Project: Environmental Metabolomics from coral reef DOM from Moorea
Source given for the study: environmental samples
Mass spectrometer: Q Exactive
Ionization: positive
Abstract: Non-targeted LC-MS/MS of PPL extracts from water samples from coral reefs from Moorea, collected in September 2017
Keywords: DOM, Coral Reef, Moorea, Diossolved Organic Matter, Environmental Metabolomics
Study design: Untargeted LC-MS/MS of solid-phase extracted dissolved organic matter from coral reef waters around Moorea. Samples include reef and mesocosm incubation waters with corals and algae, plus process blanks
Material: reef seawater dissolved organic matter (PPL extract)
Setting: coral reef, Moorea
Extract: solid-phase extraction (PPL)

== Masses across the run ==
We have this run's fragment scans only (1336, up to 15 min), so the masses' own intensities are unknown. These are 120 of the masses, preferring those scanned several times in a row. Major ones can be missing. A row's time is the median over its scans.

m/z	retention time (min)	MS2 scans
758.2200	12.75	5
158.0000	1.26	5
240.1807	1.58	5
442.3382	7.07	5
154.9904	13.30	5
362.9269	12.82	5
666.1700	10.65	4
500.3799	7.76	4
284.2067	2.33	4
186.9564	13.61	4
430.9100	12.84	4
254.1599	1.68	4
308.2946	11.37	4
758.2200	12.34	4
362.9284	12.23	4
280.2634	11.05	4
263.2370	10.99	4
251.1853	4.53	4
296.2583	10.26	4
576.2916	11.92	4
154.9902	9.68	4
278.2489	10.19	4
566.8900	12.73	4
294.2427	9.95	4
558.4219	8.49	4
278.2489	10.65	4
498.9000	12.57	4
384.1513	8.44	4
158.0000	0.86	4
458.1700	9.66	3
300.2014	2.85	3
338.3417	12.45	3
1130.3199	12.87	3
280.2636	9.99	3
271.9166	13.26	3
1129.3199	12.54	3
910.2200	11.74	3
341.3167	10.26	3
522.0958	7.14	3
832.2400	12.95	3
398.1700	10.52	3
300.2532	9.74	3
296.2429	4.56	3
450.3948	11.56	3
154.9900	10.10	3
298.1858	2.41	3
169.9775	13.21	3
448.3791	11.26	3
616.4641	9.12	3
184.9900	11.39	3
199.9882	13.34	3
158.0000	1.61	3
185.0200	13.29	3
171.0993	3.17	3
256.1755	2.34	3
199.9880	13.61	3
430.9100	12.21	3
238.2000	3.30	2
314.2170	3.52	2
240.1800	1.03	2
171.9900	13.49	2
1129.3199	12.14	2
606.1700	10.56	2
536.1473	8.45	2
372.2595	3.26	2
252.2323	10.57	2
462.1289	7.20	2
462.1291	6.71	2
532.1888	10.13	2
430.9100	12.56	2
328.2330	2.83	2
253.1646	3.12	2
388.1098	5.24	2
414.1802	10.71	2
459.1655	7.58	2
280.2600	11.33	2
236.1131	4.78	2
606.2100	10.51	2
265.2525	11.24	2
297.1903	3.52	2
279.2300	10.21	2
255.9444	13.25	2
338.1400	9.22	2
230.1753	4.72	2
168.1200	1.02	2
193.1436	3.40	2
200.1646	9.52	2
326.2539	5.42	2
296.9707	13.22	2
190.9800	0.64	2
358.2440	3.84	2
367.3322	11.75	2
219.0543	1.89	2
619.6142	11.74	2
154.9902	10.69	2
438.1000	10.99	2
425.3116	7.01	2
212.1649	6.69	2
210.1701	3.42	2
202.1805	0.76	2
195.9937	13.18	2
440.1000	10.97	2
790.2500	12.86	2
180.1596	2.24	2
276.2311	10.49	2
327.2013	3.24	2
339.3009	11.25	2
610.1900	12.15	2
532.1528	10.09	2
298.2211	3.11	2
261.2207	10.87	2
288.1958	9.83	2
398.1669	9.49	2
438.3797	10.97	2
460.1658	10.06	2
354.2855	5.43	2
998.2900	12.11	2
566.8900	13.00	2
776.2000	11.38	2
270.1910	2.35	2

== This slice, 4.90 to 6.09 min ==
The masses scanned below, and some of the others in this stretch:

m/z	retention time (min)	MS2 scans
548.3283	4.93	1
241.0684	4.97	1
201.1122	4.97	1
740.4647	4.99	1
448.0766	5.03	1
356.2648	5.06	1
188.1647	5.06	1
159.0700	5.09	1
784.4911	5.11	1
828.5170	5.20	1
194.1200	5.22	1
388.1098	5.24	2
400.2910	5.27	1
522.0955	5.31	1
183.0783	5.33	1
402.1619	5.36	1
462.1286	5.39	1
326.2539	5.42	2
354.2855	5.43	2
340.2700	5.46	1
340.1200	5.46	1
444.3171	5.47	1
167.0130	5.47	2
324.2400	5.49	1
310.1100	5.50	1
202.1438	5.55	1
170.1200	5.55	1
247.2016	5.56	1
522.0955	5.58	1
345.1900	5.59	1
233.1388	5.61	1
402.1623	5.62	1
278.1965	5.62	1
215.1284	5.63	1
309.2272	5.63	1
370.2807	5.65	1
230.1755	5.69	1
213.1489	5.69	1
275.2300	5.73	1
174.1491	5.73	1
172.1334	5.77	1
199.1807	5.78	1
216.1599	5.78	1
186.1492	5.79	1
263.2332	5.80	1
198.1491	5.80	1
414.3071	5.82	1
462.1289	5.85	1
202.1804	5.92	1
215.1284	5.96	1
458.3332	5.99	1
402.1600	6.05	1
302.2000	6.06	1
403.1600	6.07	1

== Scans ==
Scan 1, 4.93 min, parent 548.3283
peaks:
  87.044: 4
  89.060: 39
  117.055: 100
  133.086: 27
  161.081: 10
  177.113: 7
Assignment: [M+NH4]+ of C23H46O13, probably COC(=O)COCCOCCOCCOCCOCCOCCOCCOCCOCCOCCO. (p = 0.73).
Annotated peaks: 87.044 = C4H7O2+; 89.060 = C4H9O2+ (piece *CCOCCO); 117.055 = C5H9O3+; 133.086 = C6H13O3+ (piece *CCOCCOCCO); 161.081 = C7H13O4+; 177.113 = C8H17O4+ (piece *CCOCCOCCOCCO)
Ranked candidates for C23H46O13 [M+NH4]+: COC(=O)COCCOCCOCCOCCOCCOCCOCCOCCOCCOCCO 73%; O=C(O)CCOCCOCCOCCOCCOCCOCCOCCOCCOCCOCCO 4%; something else 23%

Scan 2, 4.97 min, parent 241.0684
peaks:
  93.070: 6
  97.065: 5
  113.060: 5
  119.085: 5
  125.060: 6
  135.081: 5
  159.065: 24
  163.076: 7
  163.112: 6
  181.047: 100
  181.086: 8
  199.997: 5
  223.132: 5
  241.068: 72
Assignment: [M+Na]+ of C9H14O6; probably triacetin, CC(=O)OCC(COC(C)=O)OC(C)=O or a near isomer. (p = 0.82).
Annotated peaks: 93.070 = C7H9+ (C2H5NaO6 lost); 97.065 = C6H9O+ (C3H5NaO5 lost); 113.060 = C6H9O2+ (C3H5NaO4 lost); 125.060 = C7H9O2+ (C2H5NaO4 lost); 159.065 = C7H11O4+ (C2H3NaO2 lost); 181.047 = C7H10NaO4+ (C2H4O2 lost); 241.068 = C9H14NaO6+ (precursor)
Ranked candidates for C9H14O6 [M+Na]+: triacetin, CC(=O)OCC(COC(C)=O)OC(C)=O 34%; something else 66%

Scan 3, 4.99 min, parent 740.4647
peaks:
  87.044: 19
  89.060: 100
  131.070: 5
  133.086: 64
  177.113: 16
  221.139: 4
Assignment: [M+NH4]+ of C32H66O17, probably HO-PEG16-OH, OCCOCCOCCOCCOCCOCCOCCOCCOCCOCCOCCOCCOCCOCCOCCOCCO. (p = 0.84).
Annotated peaks: 87.044 = C4H7O2+; 89.060 = C4H9O2+ (piece *CCOCCO); 131.070 = C6H11O3+; 133.086 = C6H13O3+ (piece *CCOCCOCCO); 177.113 = C8H17O4+ (piece *CCOCCOCCOCCO)
Ranked candidates for C32H66O17 [M+NH4]+: HO-PEG16-OH, OCCOCCOCCOCCOCCOCCOCCOCCOCCOCCOCCOCCOCCOCCOCCOCCO 84%; something else 16%

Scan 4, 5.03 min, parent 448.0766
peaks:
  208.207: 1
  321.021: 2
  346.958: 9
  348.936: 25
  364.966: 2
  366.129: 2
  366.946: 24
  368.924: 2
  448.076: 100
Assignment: Reads as inorganic or metal-containing ion. (p = 0.65)

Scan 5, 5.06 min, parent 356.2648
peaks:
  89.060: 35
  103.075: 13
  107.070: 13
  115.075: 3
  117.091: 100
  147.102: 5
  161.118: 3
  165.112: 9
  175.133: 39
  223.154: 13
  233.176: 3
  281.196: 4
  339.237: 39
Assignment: C16H38NO7+; most likely C16H34O7 as [M+NH4]+. No structure assigned. (p = 0.99).
Annotated peaks: 89.060 = C4H9O2+; 103.075 = C5H11O2+; 107.070 = C4H11O3+; 117.091 = C6H13O2+; 147.102 = C7H15O3+; 165.112 = C7H17O4+ (C9H21NO3 lost); 175.133 = C9H19O3+; 223.154 = C10H23O5+ (C6H15NO2 lost); 339.237 = C16H35O7+ (NH3 lost)
Ranked candidates for C16H34O7 [M+NH4]+: CC(CO)OCC(C)OCC(C)OCC(C)OCCOCCO (in silico) 14%; CC(O)COC(C)COC(C)COC(C)COCCOCCO 11%; OCCCOCCCOCCCOCCCOCCOCCO (in silico) 3%; something else 72%

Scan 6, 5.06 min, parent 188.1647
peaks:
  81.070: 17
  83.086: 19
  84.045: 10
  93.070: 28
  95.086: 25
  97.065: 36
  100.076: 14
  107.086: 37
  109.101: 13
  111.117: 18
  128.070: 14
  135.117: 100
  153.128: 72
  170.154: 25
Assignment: The ion is C10H22NO2+. (p = 1.00).
Annotated peaks: 81.070 = C6H9+; 83.086 = C6H11+ (C4H11NO2 lost); 84.045 = C4H6NO+; 93.070 = C7H9+; 95.086 = C7H11+; 97.065 = C6H9O+; 100.076 = C5H10NO+ (C5H12O lost); 107.086 = C8H11+; 109.101 = C8H13+; 111.117 = C8H15+ (C2H7NO2 lost); 135.117 = C10H15+ (2 H2O + NH3 lost); 153.128 = C10H17O+ (H2O + NH3 lost); 170.154 = C10H20NO+ (H2O lost)

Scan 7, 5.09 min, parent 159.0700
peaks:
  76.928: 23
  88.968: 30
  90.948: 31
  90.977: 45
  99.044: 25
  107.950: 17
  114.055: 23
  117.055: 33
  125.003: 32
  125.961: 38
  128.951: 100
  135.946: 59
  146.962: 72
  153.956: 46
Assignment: Reads as inorganic or metal-containing ion. This scan alone may not settle the call. (p = 0.78)

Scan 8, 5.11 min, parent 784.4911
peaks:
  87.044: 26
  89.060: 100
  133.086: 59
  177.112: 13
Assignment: [M+NH4]+ of C34H70O18, probably HO-PEG17-OH, OCCOCCOCCOCCOCCOCCOCCOCCOCCOCCOCCOCCOCCOCCOCCOCCOCCO. (p = 0.87).
Annotated peaks: 87.044 = C4H7O2+; 89.060 = C4H9O2+ (piece *CCOCCO); 133.086 = C6H13O3+ (piece *CCOCCOCCO); 177.112 = C8H17O4+ (piece *CCOCCOCCOCCO)
Ranked candidates for C34H70O18 [M+NH4]+: HO-PEG17-OH, OCCOCCOCCOCCOCCOCCOCCOCCOCCOCCOCCOCCOCCOCCOCCOCCOCCO 87%; something else 13%

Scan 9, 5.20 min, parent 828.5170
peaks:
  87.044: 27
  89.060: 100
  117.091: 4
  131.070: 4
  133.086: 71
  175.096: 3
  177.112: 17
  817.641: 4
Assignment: [M+NH4]+ of C36H74O19; best candidate, uncertain: OCCOCCOCCOCCOCCOCCOCCOCCOCCOCCOCCOCCOCCOCCOCCOCCOCCOCCO. (p = 0.70). Likely class: Organooxygen compounds.
Annotated peaks: 87.044 = C4H7O2+; 89.060 = C4H9O2+; 117.091 = C6H13O2+; 133.086 = C6H13O3+; 177.112 = C8H17O4+
Ranked candidates for C36H74O19 [M+NH4]+: OCCOCCOCCOCCOCCOCCOCCOCCOCCOCCOCCOCCOCCOCCOCCOCCOCCOCCO 70%; something else 30%

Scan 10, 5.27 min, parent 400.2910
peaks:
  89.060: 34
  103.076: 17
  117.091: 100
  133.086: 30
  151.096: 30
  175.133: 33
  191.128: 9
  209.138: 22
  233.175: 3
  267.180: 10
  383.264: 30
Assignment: C18H42NO8+; most likely C18H38O8 as [M+NH4]+. No structure assigned. (p = 0.94).
Annotated peaks: 89.060 = C4H9O2+; 103.076 = C5H11O2+; 117.091 = C6H13O2+; 133.086 = C6H13O3+; 151.096 = C6H15O4+; 175.133 = C9H19O3+; 191.128 = C9H19O4+; 209.138 = C9H21O5+ (C9H21NO3 lost); 267.180 = C12H27O6+ (C6H15NO2 lost); 383.264 = C18H39O8+ (NH3 lost)
Ranked candidates for C18H38O8 [M+NH4]+: CC(CO)OCC(C)OCC(C)OCC(C)OCCOCCOCCO (in silico) 6%; OCCCOCCCOCCCOCCCOCCOCCOCCO (in silico) 4%; something else 90%

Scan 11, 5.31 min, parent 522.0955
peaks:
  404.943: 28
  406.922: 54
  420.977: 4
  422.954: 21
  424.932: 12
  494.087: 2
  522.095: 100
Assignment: Reads as inorganic or metal-containing ion. (p = 0.80)

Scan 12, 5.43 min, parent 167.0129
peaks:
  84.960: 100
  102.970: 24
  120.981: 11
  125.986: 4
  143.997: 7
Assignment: Reads as inorganic or metal-containing ion. (p = 0.80)

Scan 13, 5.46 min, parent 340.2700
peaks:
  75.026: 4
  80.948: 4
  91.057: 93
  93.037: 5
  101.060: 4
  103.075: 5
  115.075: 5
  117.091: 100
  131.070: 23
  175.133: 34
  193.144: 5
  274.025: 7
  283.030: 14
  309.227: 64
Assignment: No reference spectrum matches. No confident formula. Precursor loses CH5N to 309.227. Low-mass fragments fit 131.070 C6H11O3+, 117.091 C6H13O2+.

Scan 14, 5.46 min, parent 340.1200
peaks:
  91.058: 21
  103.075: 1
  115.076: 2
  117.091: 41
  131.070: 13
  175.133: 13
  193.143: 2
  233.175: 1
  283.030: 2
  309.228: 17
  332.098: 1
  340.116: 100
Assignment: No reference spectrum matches. No confident formula. Low-mass fragments fit 131.070 C6H11O3+, 117.091 C6H13O2+.

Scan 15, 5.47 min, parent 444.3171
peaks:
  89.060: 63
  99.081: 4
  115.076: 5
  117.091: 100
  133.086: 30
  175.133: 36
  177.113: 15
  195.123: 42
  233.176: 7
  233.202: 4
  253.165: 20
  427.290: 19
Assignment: C20H46NO9+; most likely C20H42O9 as [M+NH4]+. No structure assigned. (p = 0.99). Likely class: Organooxygen compounds.
Annotated peaks: 89.060 = C4H9O2+; 115.076 = C6H11O2+; 117.091 = C6H13O2+; 133.086 = C6H13O3+; 175.133 = C9H19O3+; 177.113 = C8H17O4+; 195.123 = C8H19O5+; 253.165 = C11H25O6+ (C9H21NO3 lost); 427.290 = C20H43O9+ (NH3 lost)
Ranked candidates for C20H42O9 [M+NH4]+: CC(CO)OCC(C)OCC(C)OCC(C)OCCOCCOCCOCCO (in silico) 15%; CC(O)COC(C)COC(C)COC(C)COCCOCCOCCOCCO (in silico) 4%; something else 81%

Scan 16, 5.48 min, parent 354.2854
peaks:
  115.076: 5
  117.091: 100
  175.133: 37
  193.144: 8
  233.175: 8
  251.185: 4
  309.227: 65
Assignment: C17H40NO6+; most likely C17H36O6 as [M+NH4]+. No structure assigned. (p = 0.98).
Annotated peaks: 115.076 = C6H11O2+; 117.091 = C6H13O2+; 175.133 = C9H19O3+; 193.144 = C9H21O4+ (C8H19NO2 lost); 251.185 = C12H27O5+ (C5H13NO lost); 309.227 = C15H33O6+ (C2H7N lost)
Ranked candidates for C17H36O6 [M+NH4]+: CCOCC(C)OCC(C)OCC(C)OCC(C)OCC(C)O 43%; CCOC(C)COC(C)COC(C)COC(C)COC(C)CO 11%; CCOCCCOCCCOCCCOCCCOCCCO (in silico) 3%; something else 43%

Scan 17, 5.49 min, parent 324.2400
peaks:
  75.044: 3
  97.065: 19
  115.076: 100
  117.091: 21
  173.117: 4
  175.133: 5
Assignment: C15H34NO6+; most likely C15H30O6 as [M+NH4]+. No structure assigned. (p = 0.99).
Annotated peaks: 97.065 = C6H9O+; 115.076 = C6H11O2+; 117.091 = C6H13O2+; 173.117 = C9H17O3+; 175.133 = C9H19O3+ (C6H15NO3 lost)

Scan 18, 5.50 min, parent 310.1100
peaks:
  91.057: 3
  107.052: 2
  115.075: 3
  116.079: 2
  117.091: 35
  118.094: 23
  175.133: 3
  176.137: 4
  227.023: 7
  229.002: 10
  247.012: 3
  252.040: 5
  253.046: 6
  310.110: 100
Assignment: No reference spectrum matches. No confident formula. Low-mass fragments fit 117.091 C6H13O2+, 115.075 C6H11O2+.

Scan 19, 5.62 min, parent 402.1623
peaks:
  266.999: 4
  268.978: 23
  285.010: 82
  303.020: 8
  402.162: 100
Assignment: Reads as siloxane background ion. (p = 0.95)

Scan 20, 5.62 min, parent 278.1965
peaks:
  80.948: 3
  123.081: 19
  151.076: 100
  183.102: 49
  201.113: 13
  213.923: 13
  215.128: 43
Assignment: C13H28NO5+; most likely C13H24O5 as [M+NH4]+. No structure assigned. (p = 0.89).
Annotated peaks: 123.081 = C8H11O+; 151.076 = C9H11O2+; 183.102 = C10H15O3+; 201.113 = C10H17O4+; 215.128 = C11H19O4+

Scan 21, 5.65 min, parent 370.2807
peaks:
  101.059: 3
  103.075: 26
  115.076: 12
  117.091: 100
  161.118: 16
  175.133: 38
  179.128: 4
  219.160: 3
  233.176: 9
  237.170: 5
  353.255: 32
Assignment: C17H40NO7+; most likely C17H36O7 as [M+NH4]+. No structure assigned. (p = 0.99).
Annotated peaks: 103.075 = C5H11O2+; 115.076 = C6H11O2+; 117.091 = C6H13O2+; 161.118 = C8H17O3+; 175.133 = C9H19O3+; 237.170 = C11H25O5+ (C6H15NO2 lost); 353.255 = C17H37O7+ (NH3 lost)

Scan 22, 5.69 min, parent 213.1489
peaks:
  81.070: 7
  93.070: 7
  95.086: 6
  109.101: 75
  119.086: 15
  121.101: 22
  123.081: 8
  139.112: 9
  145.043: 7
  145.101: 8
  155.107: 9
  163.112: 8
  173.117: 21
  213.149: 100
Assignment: The ion is C12H21O3+. (p = 0.98).
Annotated peaks: 81.070 = C6H9+ (C6H12O3 lost); 93.070 = C7H9+ (C5H12O3 lost); 95.086 = C7H11+ (C5H10O3 lost); 109.101 = C8H13+ (C4H8O3 lost); 119.086 = C9H11+; 121.101 = C9H13+ (C3H8O3 lost); 123.081 = C8H11O+ (C4H10O2 lost); 139.112 = C9H15O+ (C3H6O2 lost); 145.101 = C11H13+; 155.107 = C9H15O2+ (C3H6O lost); 163.112 = C11H15O+; 173.117 = C9H17O3+ (C3H4 lost); 213.149 = C12H21O3+ (precursor)

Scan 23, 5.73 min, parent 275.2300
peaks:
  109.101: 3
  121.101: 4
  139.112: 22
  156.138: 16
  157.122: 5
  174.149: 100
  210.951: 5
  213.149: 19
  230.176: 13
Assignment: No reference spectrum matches. No confident formula.

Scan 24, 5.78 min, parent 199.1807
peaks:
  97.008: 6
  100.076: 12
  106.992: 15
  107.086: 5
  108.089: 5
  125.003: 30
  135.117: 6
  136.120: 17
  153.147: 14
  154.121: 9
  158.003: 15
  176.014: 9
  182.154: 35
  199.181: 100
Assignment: The ion is C11H23N2O+. This scan alone may not settle the call.

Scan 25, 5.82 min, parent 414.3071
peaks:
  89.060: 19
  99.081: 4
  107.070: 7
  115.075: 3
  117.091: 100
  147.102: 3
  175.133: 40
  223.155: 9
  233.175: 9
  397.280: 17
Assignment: C19H44NO8+; most likely C19H40O8 as [M+NH4]+. No structure assigned. (p = 0.98).
Annotated peaks: 89.060 = C4H9O2+; 107.070 = C4H11O3+; 117.091 = C6H13O2+; 175.133 = C9H19O3+; 223.155 = C10H23O5+ (C9H21NO3 lost); 397.280 = C19H41O8+ (NH3 lost)
Ranked candidates for C19H40O8 [M+NH4]+: CC(CO)OCC(C)OCC(C)OCC(C)OCC(C)OCCOCCO (in silico) 12%; COCC(O)COC(C)COC(C)COC(C)COC(C)COC(C)CO 5%; OCCCOCCCOCCCOCCCOCCCOCCOCCO (in silico) 3%; something else 80%

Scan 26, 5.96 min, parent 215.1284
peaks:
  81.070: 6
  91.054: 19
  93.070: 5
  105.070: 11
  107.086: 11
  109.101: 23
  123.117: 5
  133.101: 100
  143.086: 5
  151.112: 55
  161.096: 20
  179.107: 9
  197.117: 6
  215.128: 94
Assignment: Tentative: 2-Undecenedioic acid (C11H18O4, [M+H]+), O=C(O)C=CCCCCCCCC(=O)O, or a close isomer. Lipid shorthand: FA 11:2;O2.
Annotated peaks: 81.070 = C6H9+ (C5H10O4 lost); 91.054 = C7H7+; 93.070 = C7H9+ (C4H10O4 lost); 105.070 = C8H9+; 107.086 = C8H11+ (C3H8O4 lost); 109.101 = C8H13+ (C3H6O4 lost); 123.117 = C9H15+ (C2H4O4 lost); 133.101 = C10H13+; 151.112 = C10H15O+ (CH2O2 + H2O lost); 215.128 = C11H19O4+ (precursor)

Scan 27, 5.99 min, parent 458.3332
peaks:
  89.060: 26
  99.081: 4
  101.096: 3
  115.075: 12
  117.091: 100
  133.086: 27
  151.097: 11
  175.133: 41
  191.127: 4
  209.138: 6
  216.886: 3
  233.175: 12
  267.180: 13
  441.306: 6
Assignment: C21H48NO9+; most likely C21H44O9 as [M+NH4]+. No structure assigned. (p = 0.95).
Annotated peaks: 89.060 = C4H9O2+; 115.075 = C6H11O2+; 117.091 = C6H13O2+; 133.086 = C6H13O3+; 151.097 = C6H15O4+; 175.133 = C9H19O3+; 191.127 = C9H19O4+; 209.138 = C9H21O5+; 233.175 = C12H25O4+; 267.180 = C12H27O6+ (C9H21NO3 lost); 441.306 = C21H45O9+ (NH3 lost)
Ranked candidates for C21H44O9 [M+NH4]+: CC(CO)OCC(C)OCC(C)OCC(C)OCC(C)OCC(C)OCC(O)CO 15%; CC(O)COC(C)COC(C)COC(C)COC(C)COC(C)COCC(O)CO 6%; something else 79%

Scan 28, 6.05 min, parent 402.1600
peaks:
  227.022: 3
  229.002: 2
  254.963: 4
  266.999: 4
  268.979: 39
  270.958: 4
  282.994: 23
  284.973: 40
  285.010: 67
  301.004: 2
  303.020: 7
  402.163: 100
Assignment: Reads as siloxane background ion. (p = 0.95)

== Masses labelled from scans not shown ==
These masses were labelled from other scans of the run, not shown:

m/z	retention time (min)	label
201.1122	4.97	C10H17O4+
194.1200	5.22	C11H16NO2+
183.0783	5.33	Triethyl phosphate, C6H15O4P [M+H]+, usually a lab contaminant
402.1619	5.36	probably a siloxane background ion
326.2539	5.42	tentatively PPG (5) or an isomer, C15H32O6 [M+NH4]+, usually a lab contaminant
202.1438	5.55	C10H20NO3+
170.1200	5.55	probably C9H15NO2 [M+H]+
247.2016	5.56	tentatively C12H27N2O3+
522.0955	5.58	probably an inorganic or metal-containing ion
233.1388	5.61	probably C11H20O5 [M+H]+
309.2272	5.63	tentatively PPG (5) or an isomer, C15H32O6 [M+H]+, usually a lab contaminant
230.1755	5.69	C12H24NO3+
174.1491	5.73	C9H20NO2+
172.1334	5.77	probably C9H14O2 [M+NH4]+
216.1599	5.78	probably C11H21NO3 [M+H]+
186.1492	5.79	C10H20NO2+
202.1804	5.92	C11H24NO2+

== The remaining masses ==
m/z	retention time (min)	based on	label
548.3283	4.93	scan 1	likely COC(=O)COCCOCCOCCOCCOCCOCCOCCOCCOCCOCCO, C23H46O13 [M+NH4]+, usually a lab contaminant
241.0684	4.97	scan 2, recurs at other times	likely triacetin or an isomer, C9H14O6 [M+Na]+ (perhaps background, or a peak's tail)
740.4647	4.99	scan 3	likely HO-PEG16-OH, C32H66O17 [M+NH4]+, usually a lab contaminant
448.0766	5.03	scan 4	probably an inorganic or metal-containing ion
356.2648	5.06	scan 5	probably C16H34O7 [M+NH4]+
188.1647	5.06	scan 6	C10H22NO2+
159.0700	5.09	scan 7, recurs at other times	probably an inorganic or metal-containing ion (perhaps background, or a peak's tail)
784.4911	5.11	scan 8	likely HO-PEG17-OH, C34H70O18 [M+NH4]+, usually a lab contaminant
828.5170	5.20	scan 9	tentatively OCCOCCOCCOCCOCCOCCOCCOCCOCCOCCOCCOCCOCCOCCOCCOCCOCCOCCO, C36H74O19 [M+NH4]+, usually a lab contaminant
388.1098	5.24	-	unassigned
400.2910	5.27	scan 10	probably C18H38O8 [M+NH4]+
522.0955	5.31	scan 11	probably an inorganic or metal-containing ion
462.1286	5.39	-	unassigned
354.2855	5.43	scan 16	probably C17H36O6 [M+NH4]+
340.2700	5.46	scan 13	unassigned
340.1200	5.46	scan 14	unassigned
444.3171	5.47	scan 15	probably C20H42O9 [M+NH4]+
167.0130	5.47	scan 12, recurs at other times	probably an inorganic or metal-containing ion (perhaps background, or a peak's tail)
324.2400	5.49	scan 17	probably C15H30O6 [M+NH4]+
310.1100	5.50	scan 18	unassigned
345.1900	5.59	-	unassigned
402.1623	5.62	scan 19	probably a siloxane background ion
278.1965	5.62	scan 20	probably C13H24O5 [M+NH4]+
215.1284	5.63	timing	probably [M+H-H2O]+ of the molecule that gives 233.1388 (C11H20O5)
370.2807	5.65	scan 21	probably C17H36O7 [M+NH4]+
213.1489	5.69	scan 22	C12H21O3+
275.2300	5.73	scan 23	unassigned
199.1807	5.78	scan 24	probably C11H23N2O+
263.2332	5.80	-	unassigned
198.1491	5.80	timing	probably [M+H-H2O]+ of the molecule that gives 216.1599 (C11H21NO3)
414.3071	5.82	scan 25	probably C19H40O8 [M+NH4]+
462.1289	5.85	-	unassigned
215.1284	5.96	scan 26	tentatively 2-Undecenedioic acid or an isomer, C11H18O4 [M+H]+
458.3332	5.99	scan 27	probably C21H44O9 [M+NH4]+
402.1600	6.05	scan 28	probably a siloxane background ion
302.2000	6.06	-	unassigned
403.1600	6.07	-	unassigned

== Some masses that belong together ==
- At 5.61 min, 2 masses probably come from one molecule, C11H20O5: 233.1388 [M+H]+ and 215.1284 [M+H-H2O]+.
- At 5.78 min, 2 masses probably come from one molecule, C11H21NO3: 216.1599 [M+H]+ and 198.1491 [M+H-H2O]+.